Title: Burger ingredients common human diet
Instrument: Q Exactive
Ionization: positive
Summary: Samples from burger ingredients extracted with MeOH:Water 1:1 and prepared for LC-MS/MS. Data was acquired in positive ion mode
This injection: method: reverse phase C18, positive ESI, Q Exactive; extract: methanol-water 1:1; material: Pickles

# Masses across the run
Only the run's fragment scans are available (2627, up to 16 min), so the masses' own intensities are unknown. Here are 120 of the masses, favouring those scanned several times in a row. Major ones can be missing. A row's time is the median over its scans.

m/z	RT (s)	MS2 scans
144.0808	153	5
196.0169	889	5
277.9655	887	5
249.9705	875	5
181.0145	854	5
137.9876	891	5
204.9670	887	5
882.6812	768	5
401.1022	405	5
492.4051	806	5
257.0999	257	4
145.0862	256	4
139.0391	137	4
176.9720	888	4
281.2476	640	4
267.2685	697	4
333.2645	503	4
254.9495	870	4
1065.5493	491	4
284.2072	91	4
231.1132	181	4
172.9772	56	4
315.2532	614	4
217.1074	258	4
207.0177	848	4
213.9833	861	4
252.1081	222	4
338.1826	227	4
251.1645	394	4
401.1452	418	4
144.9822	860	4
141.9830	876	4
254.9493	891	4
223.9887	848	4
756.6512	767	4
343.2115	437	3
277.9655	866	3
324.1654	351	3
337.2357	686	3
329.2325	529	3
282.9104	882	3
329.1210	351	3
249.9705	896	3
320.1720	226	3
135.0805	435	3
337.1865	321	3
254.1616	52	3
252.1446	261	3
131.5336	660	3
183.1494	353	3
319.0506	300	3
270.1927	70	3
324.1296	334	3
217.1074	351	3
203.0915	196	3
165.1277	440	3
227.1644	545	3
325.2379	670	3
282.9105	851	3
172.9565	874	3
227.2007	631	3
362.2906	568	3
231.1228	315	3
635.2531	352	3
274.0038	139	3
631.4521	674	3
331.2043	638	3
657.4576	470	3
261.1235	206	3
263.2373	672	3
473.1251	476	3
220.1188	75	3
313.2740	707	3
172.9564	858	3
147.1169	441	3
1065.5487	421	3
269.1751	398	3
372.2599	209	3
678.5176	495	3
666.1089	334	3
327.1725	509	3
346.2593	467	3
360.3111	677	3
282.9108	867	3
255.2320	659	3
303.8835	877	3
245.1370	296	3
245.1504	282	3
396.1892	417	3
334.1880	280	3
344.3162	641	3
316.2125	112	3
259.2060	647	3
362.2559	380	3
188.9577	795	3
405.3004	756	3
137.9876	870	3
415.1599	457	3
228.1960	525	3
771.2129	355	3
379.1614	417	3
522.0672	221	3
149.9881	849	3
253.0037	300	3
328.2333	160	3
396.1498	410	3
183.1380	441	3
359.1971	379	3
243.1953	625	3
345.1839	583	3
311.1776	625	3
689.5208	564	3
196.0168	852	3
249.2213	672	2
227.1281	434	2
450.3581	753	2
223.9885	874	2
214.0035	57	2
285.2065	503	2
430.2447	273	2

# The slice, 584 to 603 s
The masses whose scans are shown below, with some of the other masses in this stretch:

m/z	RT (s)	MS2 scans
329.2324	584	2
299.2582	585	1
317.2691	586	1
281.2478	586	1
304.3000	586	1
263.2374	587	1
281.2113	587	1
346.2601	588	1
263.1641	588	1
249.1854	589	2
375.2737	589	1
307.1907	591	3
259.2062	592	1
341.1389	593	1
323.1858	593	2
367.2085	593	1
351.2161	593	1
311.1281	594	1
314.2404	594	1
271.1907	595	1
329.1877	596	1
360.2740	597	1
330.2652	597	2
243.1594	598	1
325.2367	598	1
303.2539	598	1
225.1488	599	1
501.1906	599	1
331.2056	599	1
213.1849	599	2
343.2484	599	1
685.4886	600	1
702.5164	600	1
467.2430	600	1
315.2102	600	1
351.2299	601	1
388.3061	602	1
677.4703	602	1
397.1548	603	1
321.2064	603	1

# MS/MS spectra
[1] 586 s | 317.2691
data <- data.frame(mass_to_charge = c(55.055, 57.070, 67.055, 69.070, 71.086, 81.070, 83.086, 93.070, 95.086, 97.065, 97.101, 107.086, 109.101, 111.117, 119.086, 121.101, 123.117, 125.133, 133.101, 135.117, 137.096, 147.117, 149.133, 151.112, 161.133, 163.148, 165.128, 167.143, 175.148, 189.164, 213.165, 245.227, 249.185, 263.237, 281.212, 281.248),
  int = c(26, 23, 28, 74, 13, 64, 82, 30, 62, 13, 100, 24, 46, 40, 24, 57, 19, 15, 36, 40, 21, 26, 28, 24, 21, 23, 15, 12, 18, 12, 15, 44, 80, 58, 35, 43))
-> Likely formula C18H36O4 ([M+H]+, ion C18H37O4+). Confidence 0.96. Class: Fatty Acyls.
Peaks: 55.055 = C4H7+; 57.070 = C4H9+; 67.055 = C5H7+; 69.070 = C5H9+; 71.086 = C5H11+; 81.070 = C6H9+; 83.086 = C6H11+; 93.070 = C7H9+; 95.086 = C7H11+; 97.065 = C6H9O+; 97.101 = C7H13+; 107.086 = C8H11+; 109.101 = C8H13+; 111.117 = C8H15+; 119.086 = C9H11+; 123.117 = C9H15+; 125.133 = C9H17+; 137.096 = C9H13O+; 147.117 = C11H15+; 149.133 = C11H17+; 151.112 = C10H15O+; 161.133 = C12H17+; 163.148 = C12H19+; 165.128 = C11H17O+; 167.143 = C11H19O+; 245.227 = C18H29+; 263.237 = C18H31O+; 281.248 = C18H33O2+

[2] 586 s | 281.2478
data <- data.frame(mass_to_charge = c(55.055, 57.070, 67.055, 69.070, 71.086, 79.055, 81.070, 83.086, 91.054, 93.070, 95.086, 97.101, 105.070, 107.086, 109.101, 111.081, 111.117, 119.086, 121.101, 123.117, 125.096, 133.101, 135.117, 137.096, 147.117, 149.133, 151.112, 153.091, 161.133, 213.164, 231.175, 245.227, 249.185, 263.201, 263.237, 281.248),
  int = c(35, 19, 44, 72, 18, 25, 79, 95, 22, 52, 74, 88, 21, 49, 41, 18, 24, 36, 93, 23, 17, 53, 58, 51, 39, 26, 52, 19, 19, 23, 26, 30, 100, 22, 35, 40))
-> Elutes with scan 1, and together they fit one molecule, C18H36O4, as [M+H]+ there and [M+H-2H2O]+ here. That would make the ion C18H33O2+.
Peaks: 55.055 = C4H7+; 57.070 = C4H9+; 67.055 = C5H7+; 69.070 = C5H9+; 71.086 = C5H11+; 79.055 = C6H7+; 81.070 = C6H9+; 83.086 = C6H11+; 91.054 = C7H7+; 93.070 = C7H9+; 95.086 = C7H11+; 97.101 = C7H13+; 105.070 = C8H9+; 107.086 = C8H11+; 109.101 = C8H13+; 111.081 = C7H11O+; 111.117 = C8H15+; 119.086 = C9H11+; 123.117 = C9H15+; 125.096 = C8H13O+; 137.096 = C9H13O+; 147.117 = C11H15+; 149.133 = C11H17+; 151.112 = C10H15O+; 153.091 = C9H13O2+; 245.227 = C18H29+; 263.237 = C18H31O+; 281.248 = precursor

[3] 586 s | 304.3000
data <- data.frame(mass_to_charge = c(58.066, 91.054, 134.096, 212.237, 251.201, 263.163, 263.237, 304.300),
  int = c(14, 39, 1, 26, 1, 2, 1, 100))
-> [M]+ of C21H38N: Benzododecinium, CCCCCCCCCCCC[N+](C)(C)Cc1ccccc1, or an isomer much like it. Confidence 0.97. Class: Benzene and substituted derivatives.
Peaks: 58.066 = C3H8N+; 91.054 = C7H7+; 212.237 = C14H30N+; 304.300 = precursor

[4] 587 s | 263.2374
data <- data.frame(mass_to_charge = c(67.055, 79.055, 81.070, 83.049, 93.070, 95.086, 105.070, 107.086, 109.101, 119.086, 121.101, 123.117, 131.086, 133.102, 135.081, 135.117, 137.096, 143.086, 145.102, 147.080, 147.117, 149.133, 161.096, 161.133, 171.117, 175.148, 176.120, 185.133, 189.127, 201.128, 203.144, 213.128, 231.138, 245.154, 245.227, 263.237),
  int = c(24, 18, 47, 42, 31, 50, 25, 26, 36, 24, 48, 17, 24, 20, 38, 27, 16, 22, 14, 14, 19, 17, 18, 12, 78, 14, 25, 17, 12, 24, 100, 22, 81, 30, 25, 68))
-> The ion is C18H31O+. Confidence 0.99.
Peaks: 67.055 = C5H7+; 79.055 = C6H7+; 81.070 = C6H9+; 83.049 = C5H7O+; 93.070 = C7H9+; 95.086 = C7H11+; 105.070 = C8H9+; 107.086 = C8H11+; 109.101 = C8H13+; 119.086 = C9H11+; 123.117 = C9H15+; 131.086 = C10H11+; 135.081 = C9H11O+; 137.096 = C9H13O+; 147.117 = C11H15+; 149.133 = C11H17+; 161.133 = C12H17+; 175.148 = C13H19+; 245.227 = C18H29+; 263.237 = precursor

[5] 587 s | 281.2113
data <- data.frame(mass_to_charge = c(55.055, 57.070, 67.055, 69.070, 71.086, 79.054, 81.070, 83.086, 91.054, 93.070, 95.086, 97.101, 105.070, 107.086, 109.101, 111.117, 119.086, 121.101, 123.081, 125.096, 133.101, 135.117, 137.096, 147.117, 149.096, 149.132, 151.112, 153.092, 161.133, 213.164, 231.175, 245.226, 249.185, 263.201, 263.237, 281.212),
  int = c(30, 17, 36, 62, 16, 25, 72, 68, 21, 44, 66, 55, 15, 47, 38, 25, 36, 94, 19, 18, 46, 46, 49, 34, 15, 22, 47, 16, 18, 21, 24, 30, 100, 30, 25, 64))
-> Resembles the [M+H-H2O]+ spectrum of FA 18:2;O (m/z 279.2319); the precursor differs by +O -CH2. That gives C17H29O3+. The formula is firmer than the structure.
Peaks: 55.055 = C4H7+; 57.070 = C4H9+; 67.055 = C5H7+; 69.070 = C5H9+; 71.086 = C5H11+; 79.054 = C6H7+; 81.070 = C6H9+; 83.086 = C6H11+; 91.054 = C7H7+; 93.070 = C7H9+; 95.086 = C7H11+; 97.101 = C7H13+; 105.070 = C8H9+; 107.086 = C8H11+; 109.101 = C8H13+; 111.117 = C8H15+; 119.086 = C9H11+; 123.081 = C8H11O+; 125.096 = C8H13O+; 137.096 = C9H13O+; 147.117 = C11H15+; 149.096 = C10H13O+; 149.132 = C11H17+; 151.112 = C10H15O+; 161.133 = C12H17+; 263.201 = C17H27O2+; 281.212 = precursor

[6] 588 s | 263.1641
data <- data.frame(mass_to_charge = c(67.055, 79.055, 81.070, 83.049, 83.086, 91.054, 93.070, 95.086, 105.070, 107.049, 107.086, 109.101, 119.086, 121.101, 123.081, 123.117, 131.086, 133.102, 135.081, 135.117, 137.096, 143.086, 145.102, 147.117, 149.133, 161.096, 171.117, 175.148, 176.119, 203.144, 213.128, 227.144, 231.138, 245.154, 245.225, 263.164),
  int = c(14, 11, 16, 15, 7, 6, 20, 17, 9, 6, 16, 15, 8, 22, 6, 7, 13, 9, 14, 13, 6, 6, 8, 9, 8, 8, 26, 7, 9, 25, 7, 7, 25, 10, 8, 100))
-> The ion is C16H23O3+. Confidence 1.00.
Possible structures for C16H24O4 [M+H-H2O]+ (probability): CC1CCCC=CC2CC(O)CC2C(O)C=CC(=O)O1 (10%); not listed (90%)
Peaks: 67.055 = C5H7+; 79.055 = C6H7+; 81.070 = C6H9+; 83.049 = C5H7O+; 83.086 = C6H11+; 91.054 = C7H7+; 93.070 = C7H9+; 95.086 = C7H11+; 105.070 = C8H9+; 107.049 = C7H7O+; 107.086 = C8H11+; 109.101 = C8H13+; 119.086 = C9H11+; 123.081 = C8H11O+; 123.117 = C9H15+; 131.086 = C10H11+; 135.081 = C9H11O+; 137.096 = C9H13O+; 143.086 = C11H11+; 145.102 = C11H13+; 147.117 = C11H15+; 149.133 = C11H17+; 161.096 = C11H13O+; 171.117 = C13H15+; 175.148 = C13H19+; 176.119 = C12H16O+•; 203.144 = C14H19O+; 213.128 = C15H17O+; 227.144 = C16H19O+; 231.138 = C15H19O2+; 245.154 = C16H21O2+; 263.164 = precursor

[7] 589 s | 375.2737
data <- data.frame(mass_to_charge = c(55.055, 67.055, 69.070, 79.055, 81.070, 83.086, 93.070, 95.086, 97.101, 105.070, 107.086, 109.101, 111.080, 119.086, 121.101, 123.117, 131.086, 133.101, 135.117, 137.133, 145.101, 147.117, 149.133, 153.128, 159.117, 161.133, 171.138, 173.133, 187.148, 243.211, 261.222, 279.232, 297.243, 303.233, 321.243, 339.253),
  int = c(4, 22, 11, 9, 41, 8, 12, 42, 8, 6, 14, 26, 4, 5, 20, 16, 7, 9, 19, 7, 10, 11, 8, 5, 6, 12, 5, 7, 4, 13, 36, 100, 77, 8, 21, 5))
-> Likely formula C20H38O6 ([M+H]+, ion C20H39O6+). Confidence 0.99. Class: Fatty Acyls.
Peaks: 67.055 = C5H7+; 69.070 = C5H9+; 79.055 = C6H7+; 81.070 = C6H9+; 83.086 = C6H11+; 93.070 = C7H9+; 95.086 = C7H11+; 97.101 = C7H13+; 105.070 = C8H9+; 107.086 = C8H11+; 109.101 = C8H13+; 111.080 = C7H11O+; 119.086 = C9H11+; 123.117 = C9H15+; 131.086 = C10H11+; 137.133 = C10H17+; 145.101 = C11H13+; 147.117 = C11H15+; 149.133 = C11H17+; 153.128 = C10H17O+; 159.117 = C12H15+; 161.133 = C12H17+; 171.138 = C10H19O2+; 173.133 = C13H17+; 243.211 = C18H27+; 261.222 = C18H29O+; 279.232 = C18H31O2+; 297.243 = C18H33O3+; 303.233 = C20H31O2+; 321.243 = C20H33O3+; 339.253 = C20H35O4+

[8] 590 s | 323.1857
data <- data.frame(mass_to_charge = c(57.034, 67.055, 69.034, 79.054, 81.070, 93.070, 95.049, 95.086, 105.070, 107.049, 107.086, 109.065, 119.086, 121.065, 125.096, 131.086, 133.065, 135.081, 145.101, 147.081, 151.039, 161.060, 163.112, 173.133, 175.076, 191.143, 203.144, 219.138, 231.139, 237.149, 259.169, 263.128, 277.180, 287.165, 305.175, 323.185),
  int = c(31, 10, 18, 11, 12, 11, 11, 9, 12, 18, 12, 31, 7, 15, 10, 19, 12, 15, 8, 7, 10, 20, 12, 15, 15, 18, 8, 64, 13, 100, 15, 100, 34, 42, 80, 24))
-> The ion is C18H27O5+. Confidence 0.99.
Peaks: 57.034 = C3H5O+; 67.055 = C5H7+; 69.034 = C4H5O+; 79.054 = C6H7+; 81.070 = C6H9+; 93.070 = C7H9+; 95.049 = C6H7O+; 95.086 = C7H11+; 105.070 = C8H9+; 107.049 = C7H7O+; 107.086 = C8H11+; 109.065 = C7H9O+; 119.086 = C9H11+; 121.065 = C8H9O+; 125.096 = C8H13O+; 131.086 = C10H11+; 133.065 = C9H9O+; 135.081 = C9H11O+; 145.101 = C11H13+; 147.081 = C10H11O+; 151.039 = C8H7O3+; 161.060 = C10H9O2+; 163.112 = C11H15O+; 173.133 = C13H17+; 175.076 = C11H11O2+; 191.143 = C13H19O+; 203.144 = C14H19O+; 219.138 = C14H19O2+; 231.139 = C15H19O2+; 237.149 = C14H21O3+; 259.169 = C17H23O2+; 263.128 = C15H19O4+; 277.180 = C17H25O3+; 287.165 = C18H23O3+; 305.175 = C18H25O4+; 323.185 = precursor

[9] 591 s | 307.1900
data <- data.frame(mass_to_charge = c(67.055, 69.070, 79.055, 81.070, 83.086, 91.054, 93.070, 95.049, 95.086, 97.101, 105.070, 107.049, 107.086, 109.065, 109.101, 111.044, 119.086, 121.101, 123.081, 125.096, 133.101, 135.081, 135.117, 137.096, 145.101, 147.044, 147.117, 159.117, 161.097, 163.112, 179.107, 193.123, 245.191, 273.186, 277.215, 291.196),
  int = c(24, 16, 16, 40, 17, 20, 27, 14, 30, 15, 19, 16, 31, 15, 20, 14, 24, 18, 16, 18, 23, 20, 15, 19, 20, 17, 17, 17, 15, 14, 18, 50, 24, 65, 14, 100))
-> The ion is C18H27O4+. Confidence 0.96.
Peaks: 67.055 = C5H7+; 69.070 = C5H9+; 79.055 = C6H7+; 81.070 = C6H9+; 83.086 = C6H11+; 91.054 = C7H7+; 93.070 = C7H9+; 95.049 = C6H7O+; 95.086 = C7H11+; 97.101 = C7H13+; 105.070 = C8H9+; 107.049 = C7H7O+; 107.086 = C8H11+; 109.065 = C7H9O+; 109.101 = C8H13+; 111.044 = C6H7O2+; 119.086 = C9H11+; 123.081 = C8H11O+; 125.096 = C8H13O+; 135.081 = C9H11O+; 137.096 = C9H13O+; 145.101 = C11H13+; 147.044 = C9H7O2+; 147.117 = C11H15+; 159.117 = C12H15+; 161.097 = C11H13O+; 163.112 = C11H15O+; 179.107 = C11H15O2+; 193.123 = C12H17O2+; 245.191 = C17H25O+

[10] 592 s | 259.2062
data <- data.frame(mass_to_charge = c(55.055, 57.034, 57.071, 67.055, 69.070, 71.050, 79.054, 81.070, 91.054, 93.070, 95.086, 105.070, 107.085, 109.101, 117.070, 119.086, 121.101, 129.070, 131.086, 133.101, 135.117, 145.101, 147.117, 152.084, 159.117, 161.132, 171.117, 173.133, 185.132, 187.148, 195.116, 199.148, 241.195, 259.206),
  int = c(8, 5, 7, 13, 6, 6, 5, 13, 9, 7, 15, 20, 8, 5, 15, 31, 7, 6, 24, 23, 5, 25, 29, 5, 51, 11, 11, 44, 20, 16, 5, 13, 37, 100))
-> The ion is C18H27O+. Confidence 1.00.
Peaks: 55.055 = C4H7+; 57.034 = C3H5O+; 57.071 = C4H9+; 67.055 = C5H7+; 69.070 = C5H9+; 71.050 = C4H7O+; 79.054 = C6H7+; 81.070 = C6H9+; 91.054 = C7H7+; 93.070 = C7H9+; 95.086 = C7H11+; 105.070 = C8H9+; 107.085 = C8H11+; 109.101 = C8H13+; 117.070 = C9H9+; 119.086 = C9H11+; 129.070 = C10H9+; 131.086 = C10H11+; 145.101 = C11H13+; 147.117 = C11H15+; 159.117 = C12H15+; 161.132 = C12H17+; 171.117 = C13H15+; 173.133 = C13H17+; 185.132 = C14H17+; 187.148 = C14H19+; 199.148 = C15H19+; 241.195 = C18H25+; 259.206 = precursor

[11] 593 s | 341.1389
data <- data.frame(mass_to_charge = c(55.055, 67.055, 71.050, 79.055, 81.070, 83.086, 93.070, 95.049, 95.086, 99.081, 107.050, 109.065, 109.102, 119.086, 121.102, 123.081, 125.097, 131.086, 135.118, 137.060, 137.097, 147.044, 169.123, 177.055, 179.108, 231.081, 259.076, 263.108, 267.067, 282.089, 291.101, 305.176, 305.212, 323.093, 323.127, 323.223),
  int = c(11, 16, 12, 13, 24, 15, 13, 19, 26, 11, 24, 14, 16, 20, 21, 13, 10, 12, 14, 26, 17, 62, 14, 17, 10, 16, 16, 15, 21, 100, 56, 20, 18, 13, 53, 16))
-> The ion is C20H21O5+. Confidence 0.95.
Possible structures for C20H20O5 [M+H]+ (probability): C=CCc1cc(OC)c2oc(-c3ccc(O)c(OC)c3)c(CO)c2c1 (in silico) (14%); not listed (86%)
Peaks: 55.055 = C4H7+; 67.055 = C5H7+; 71.050 = C4H7O+; 79.055 = C6H7+; 81.070 = C6H9+; 83.086 = C6H11+; 93.070 = C7H9+; 95.049 = C6H7O+; 95.086 = C7H11+; 99.081 = C6H11O+; 107.050 = C7H7O+; 109.065 = C7H9O+; 109.102 = C8H13+; 119.086 = C9H11+; 123.081 = C8H11O+; 125.097 = C8H13O+; 131.086 = C10H11+; 137.060 = C8H9O2+; 137.097 = C9H13O+; 147.044 = C9H7O2+; 177.055 = C10H9O3+; 179.108 = C11H15O2+; 231.081 = C17H11O+; 259.076 = C18H11O2+; 263.108 = C18H15O2+; 282.089 = C17H14O4+•

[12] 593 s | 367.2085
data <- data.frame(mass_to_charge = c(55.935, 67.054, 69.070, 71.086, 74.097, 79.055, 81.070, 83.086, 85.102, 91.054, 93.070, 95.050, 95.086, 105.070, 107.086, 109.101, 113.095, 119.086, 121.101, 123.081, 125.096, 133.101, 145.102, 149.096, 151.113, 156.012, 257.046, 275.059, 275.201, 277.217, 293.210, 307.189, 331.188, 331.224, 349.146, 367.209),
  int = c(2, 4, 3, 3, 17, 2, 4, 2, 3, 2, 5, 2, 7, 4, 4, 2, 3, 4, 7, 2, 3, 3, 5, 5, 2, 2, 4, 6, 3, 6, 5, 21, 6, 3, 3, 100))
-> Mass differences fit 2 H2O to 331.188. Fragments with one fitting formula: 149.096 C10H13O+, 125.096 C8H13O+, 123.081 C8H11O+, 119.086 C9H11+, 109.101 C8H13+, 107.086 C8H11+, 105.070 C8H9+, 95.086 C7H11+, 95.050 C6H7O+, 93.070 C7H9+, 91.054 C7H7+, 85.102 C6H13+, 83.086 C6H11+, 81.070 C6H9+, 79.055 C6H7+, 74.097 C4H12N+, 71.086 C5H11+, 69.070 C5H9+, 67.054 C5H7+. No formula scored well. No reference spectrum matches.

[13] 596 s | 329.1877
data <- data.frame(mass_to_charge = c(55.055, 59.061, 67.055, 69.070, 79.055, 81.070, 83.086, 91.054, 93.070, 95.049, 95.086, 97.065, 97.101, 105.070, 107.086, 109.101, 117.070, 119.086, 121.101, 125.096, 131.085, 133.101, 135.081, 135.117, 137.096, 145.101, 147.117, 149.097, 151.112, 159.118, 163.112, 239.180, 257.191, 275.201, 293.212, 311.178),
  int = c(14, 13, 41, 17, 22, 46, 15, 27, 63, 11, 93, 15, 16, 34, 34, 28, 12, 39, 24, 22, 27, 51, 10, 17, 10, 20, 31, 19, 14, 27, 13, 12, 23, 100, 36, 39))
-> Mass differences fit H2O to 311.178, HCl to 293.212. Fragments with one fitting formula: 163.112 C11H15O+, 159.118 C12H15+, 151.112 C10H15O+, 149.097 C10H13O+, 147.117 C11H15+, 145.101 C11H13+, 137.096 C9H13O+, 135.081 C9H11O+, 131.085 C10H11+, 125.096 C8H13O+, 119.086 C9H11+, 117.070 C9H9+, 109.101 C8H13+, 107.086 C8H11+, 105.070 C8H9+, 97.101 C7H13+, 97.065 C6H9O+, 95.086 C7H11+, 95.049 C6H7O+, 93.070 C7H9+, 91.054 C7H7+, 83.086 C6H11+, 81.070 C6H9+, 79.055 C6H7+, 69.070 C5H9+, 67.055 C5H7+, 59.061 C2H7N2+, 55.055 C4H7+. Commonly read as 91.054 (benzyl or tropylium), though other structures fit. No formula scored well. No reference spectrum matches.

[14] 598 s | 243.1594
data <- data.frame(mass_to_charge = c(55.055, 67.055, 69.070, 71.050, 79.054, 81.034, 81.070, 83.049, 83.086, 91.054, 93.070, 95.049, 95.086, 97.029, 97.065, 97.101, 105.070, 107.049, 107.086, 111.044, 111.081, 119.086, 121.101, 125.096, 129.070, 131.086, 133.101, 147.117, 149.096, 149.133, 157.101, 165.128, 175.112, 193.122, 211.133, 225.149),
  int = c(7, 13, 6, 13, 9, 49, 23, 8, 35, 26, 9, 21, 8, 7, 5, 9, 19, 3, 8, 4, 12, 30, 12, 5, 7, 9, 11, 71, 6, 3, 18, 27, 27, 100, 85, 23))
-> Likely formula C13H22O4 ([M+H]+, ion C13H23O4+). Confidence 0.95.
Peaks: 55.055 = C4H7+; 67.055 = C5H7+; 69.070 = C5H9+; 71.050 = C4H7O+; 79.054 = C6H7+; 81.034 = C5H5O+; 81.070 = C6H9+; 83.049 = C5H7O+; 83.086 = C6H11+; 91.054 = C7H7+; 93.070 = C7H9+; 95.049 = C6H7O+; 95.086 = C7H11+; 97.029 = C5H5O2+; 97.065 = C6H9O+; 97.101 = C7H13+; 105.070 = C8H9+; 107.086 = C8H11+; 111.081 = C7H11O+; 119.086 = C9H11+; 125.096 = C8H13O+; 129.070 = C10H9+; 131.086 = C10H11+; 147.117 = C11H15+; 149.096 = C10H13O+; 157.101 = C12H13+; 165.128 = C11H17O+; 175.112 = C12H15O+; 193.122 = C12H17O2+; 211.133 = C12H19O3+; 225.149 = C13H21O3+

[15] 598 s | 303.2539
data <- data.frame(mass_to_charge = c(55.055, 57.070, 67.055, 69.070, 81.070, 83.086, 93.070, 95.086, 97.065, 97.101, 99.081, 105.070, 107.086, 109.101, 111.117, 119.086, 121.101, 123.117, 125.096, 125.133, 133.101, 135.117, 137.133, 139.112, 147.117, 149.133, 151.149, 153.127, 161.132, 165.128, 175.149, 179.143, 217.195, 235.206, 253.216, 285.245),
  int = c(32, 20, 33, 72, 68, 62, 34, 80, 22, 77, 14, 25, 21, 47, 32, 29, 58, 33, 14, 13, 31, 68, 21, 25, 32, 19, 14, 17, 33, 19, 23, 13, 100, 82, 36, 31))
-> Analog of Nephrosteranic acid (CCCCCCCCCCCC1OC(=O)C(C)C1C(=O)O); mass difference +4.0313, +H4. So [M+H]+ of C17H34O4. The scaffold is a hypothesis.
Peaks: 55.055 = C4H7+; 57.070 = C4H9+; 67.055 = C5H7+; 69.070 = C5H9+; 81.070 = C6H9+; 83.086 = C6H11+; 93.070 = C7H9+; 95.086 = C7H11+; 97.065 = C6H9O+; 97.101 = C7H13+; 99.081 = C6H11O+; 105.070 = C8H9+; 107.086 = C8H11+; 109.101 = C8H13+; 111.117 = C8H15+; 119.086 = C9H11+; 123.117 = C9H15+; 125.133 = C9H17+; 137.133 = C10H17+; 147.117 = C11H15+; 149.133 = C11H17+; 151.149 = C11H19+; 161.132 = C12H17+; 217.195 = C16H25+; 235.206 = C16H27O+

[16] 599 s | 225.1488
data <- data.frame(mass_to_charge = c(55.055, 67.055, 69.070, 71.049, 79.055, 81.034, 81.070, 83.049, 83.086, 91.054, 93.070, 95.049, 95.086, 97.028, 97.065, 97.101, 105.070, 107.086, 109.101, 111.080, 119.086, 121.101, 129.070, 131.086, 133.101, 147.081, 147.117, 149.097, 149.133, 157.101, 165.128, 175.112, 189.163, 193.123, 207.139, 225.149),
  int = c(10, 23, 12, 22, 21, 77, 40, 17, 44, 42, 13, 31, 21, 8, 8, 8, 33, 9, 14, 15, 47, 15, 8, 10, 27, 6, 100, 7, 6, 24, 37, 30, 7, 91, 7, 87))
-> Comes out with scan 14, and the two masses fit one molecule, C13H22O4, as [M+H]+ there and [M+H-H2O]+ here. That would make the ion C13H21O3+.
Peaks: 55.055 = C4H7+; 67.055 = C5H7+; 69.070 = C5H9+; 71.049 = C4H7O+; 79.055 = C6H7+; 81.034 = C5H5O+; 81.070 = C6H9+; 83.049 = C5H7O+; 83.086 = C6H11+; 91.054 = C7H7+; 93.070 = C7H9+; 95.049 = C6H7O+; 95.086 = C7H11+; 97.028 = C5H5O2+; 97.065 = C6H9O+; 97.101 = C7H13+; 105.070 = C8H9+; 107.086 = C8H11+; 109.101 = C8H13+; 111.080 = C7H11O+; 119.086 = C9H11+; 129.070 = C10H9+; 131.086 = C10H11+; 147.081 = C10H11O+; 147.117 = C11H15+; 149.097 = C10H13O+; 149.133 = C11H17+; 157.101 = C12H13+; 165.128 = C11H17O+; 175.112 = C12H15O+; 193.123 = C12H17O2+; 207.139 = C13H19O2+; 225.149 = precursor

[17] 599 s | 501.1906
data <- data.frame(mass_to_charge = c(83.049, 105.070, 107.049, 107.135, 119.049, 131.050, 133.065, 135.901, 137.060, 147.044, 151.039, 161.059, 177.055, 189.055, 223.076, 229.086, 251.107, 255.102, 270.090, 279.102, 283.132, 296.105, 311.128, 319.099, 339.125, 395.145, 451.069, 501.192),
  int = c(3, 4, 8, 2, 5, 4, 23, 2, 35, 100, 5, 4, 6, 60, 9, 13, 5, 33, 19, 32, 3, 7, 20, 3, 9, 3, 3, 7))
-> Ion formula probably C30H29O7+. Confidence 0.78.
Peaks: 107.049 = C7H7O+; 119.049 = C8H7O+; 131.050 = C9H7O+; 133.065 = C9H9O+; 137.060 = C8H9O2+; 147.044 = C9H7O2+; 151.039 = C8H7O3+; 177.055 = C10H9O3+; 189.055 = C11H9O3+; 223.076 = C15H11O2+; 229.086 = C14H13O3+; 251.107 = C17H15O2+; 255.102 = C16H15O3+; 270.090 = C16H14O4+•; 279.102 = C18H15O3+; 311.128 = C19H19O4+; 501.192 = precursor

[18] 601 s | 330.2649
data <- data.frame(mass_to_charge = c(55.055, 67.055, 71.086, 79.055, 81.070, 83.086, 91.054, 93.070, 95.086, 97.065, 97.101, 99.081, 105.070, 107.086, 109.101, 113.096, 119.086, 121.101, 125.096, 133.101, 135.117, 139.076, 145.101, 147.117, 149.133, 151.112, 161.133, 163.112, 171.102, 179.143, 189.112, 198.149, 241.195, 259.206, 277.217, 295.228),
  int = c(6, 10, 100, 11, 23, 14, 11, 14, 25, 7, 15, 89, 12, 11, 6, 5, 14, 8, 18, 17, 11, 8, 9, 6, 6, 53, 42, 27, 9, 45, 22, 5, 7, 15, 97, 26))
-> Likely formula C18H32O4 ([M+NH4]+, ion C18H36NO4+). Confidence 0.98.
Peaks: 55.055 = C4H7+; 67.055 = C5H7+; 71.086 = C5H11+; 79.055 = C6H7+; 81.070 = C6H9+; 83.086 = C6H11+; 91.054 = C7H7+; 93.070 = C7H9+; 95.086 = C7H11+; 97.065 = C6H9O+; 97.101 = C7H13+; 99.081 = C6H11O+; 105.070 = C8H9+; 107.086 = C8H11+; 109.101 = C8H13+; 113.096 = C7H13O+; 119.086 = C9H11+; 125.096 = C8H13O+; 139.076 = C8H11O2+; 145.101 = C11H13+; 147.117 = C11H15+; 149.133 = C11H17+; 151.112 = C10H15O+; 161.133 = C12H17+; 163.112 = C11H15O+; 171.102 = C9H15O3+; 179.143 = C12H19O+; 189.112 = C9H17O4+; 198.149 = C11H20NO2+; 241.195 = C18H25+; 259.206 = C18H27O+; 277.217 = C18H29O2+; 295.228 = C18H31O3+

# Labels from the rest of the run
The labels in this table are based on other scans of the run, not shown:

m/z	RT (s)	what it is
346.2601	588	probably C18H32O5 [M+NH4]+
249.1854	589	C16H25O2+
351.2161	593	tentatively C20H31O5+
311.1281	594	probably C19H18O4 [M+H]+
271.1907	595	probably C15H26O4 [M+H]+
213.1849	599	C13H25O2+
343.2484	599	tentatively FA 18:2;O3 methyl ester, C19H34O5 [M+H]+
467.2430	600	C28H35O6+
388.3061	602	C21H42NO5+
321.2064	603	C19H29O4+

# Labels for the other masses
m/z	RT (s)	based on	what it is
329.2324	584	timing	probably [M+H]+ of the molecule that gives 346.2601 (C18H32O5)
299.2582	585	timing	probably [M+H-H2O]+ of the molecule that gives 317.2691 (C18H36O4)
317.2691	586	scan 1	probably C18H36O4 [M+H]+
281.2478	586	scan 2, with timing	probably [M+H-2H2O]+ of the molecule that gives 317.2691 (C18H36O4)
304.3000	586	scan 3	Benzododecinium or an isomer, C21H38N [M]+, usually a lab contaminant
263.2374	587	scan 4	C18H31O+
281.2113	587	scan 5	C17H29O3+
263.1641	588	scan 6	C16H23O3+
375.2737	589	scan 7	probably C20H38O6 [M+H]+
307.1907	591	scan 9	C18H27O4+
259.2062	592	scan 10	C18H27O+
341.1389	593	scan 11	C20H21O5+
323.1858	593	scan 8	C18H27O5+
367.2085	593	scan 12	unknown
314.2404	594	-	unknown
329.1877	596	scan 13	unknown
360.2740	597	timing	probably [M+NH4]+ of the molecule that gives 343.2484 (tentatively FA 18:2;O3 methyl ester)
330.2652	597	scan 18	probably C18H32O4 [M+NH4]+
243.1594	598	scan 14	probably C13H22O4 [M+H]+
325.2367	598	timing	probably [M+Na]+ of the molecule that gives 303.2539 (C17H34O4)
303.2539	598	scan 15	probably C17H34O4 [M+H]+
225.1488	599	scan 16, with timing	probably [M+H-H2O]+ of the molecule that gives 243.1594 (C13H22O4)
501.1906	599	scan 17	tentatively C30H29O7+
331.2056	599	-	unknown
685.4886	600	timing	probably [2M+H]+ of the molecule that gives 343.2484 (tentatively FA 18:2;O3 methyl ester)
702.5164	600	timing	probably [2M+NH4]+ of the molecule that gives 343.2484 (tentatively FA 18:2;O3 methyl ester)
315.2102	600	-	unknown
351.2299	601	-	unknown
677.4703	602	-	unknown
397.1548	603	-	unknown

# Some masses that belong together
- At 586 s, 3 masses probably come from one molecule, C18H36O4: 317.2691 [M+H]+, 299.2582 [M+H-H2O]+ and 281.2478 [M+H-2H2O]+.
- At 588 s, 2 masses probably come from one molecule, C18H32O5: 346.2601 [M+NH4]+ and 329.2324 [M+H]+.
- At 598 s, 2 masses probably come from one molecule, C13H22O4: 243.1594 [M+H]+ and 225.1488 [M+H-H2O]+.
- At 598 s, 2 masses probably come from one molecule, C17H34O4: 303.2539 [M+H]+ and 325.2367 [M+Na]+.
- At 599 s, 4 masses probably come from one molecule, tentatively FA 18:2;O3 methyl ester (C19H34O5): 343.2484 [M+H]+, 360.2740 [M+NH4]+, 685.4886 [2M+H]+ and 702.5164 [2M+NH4]+.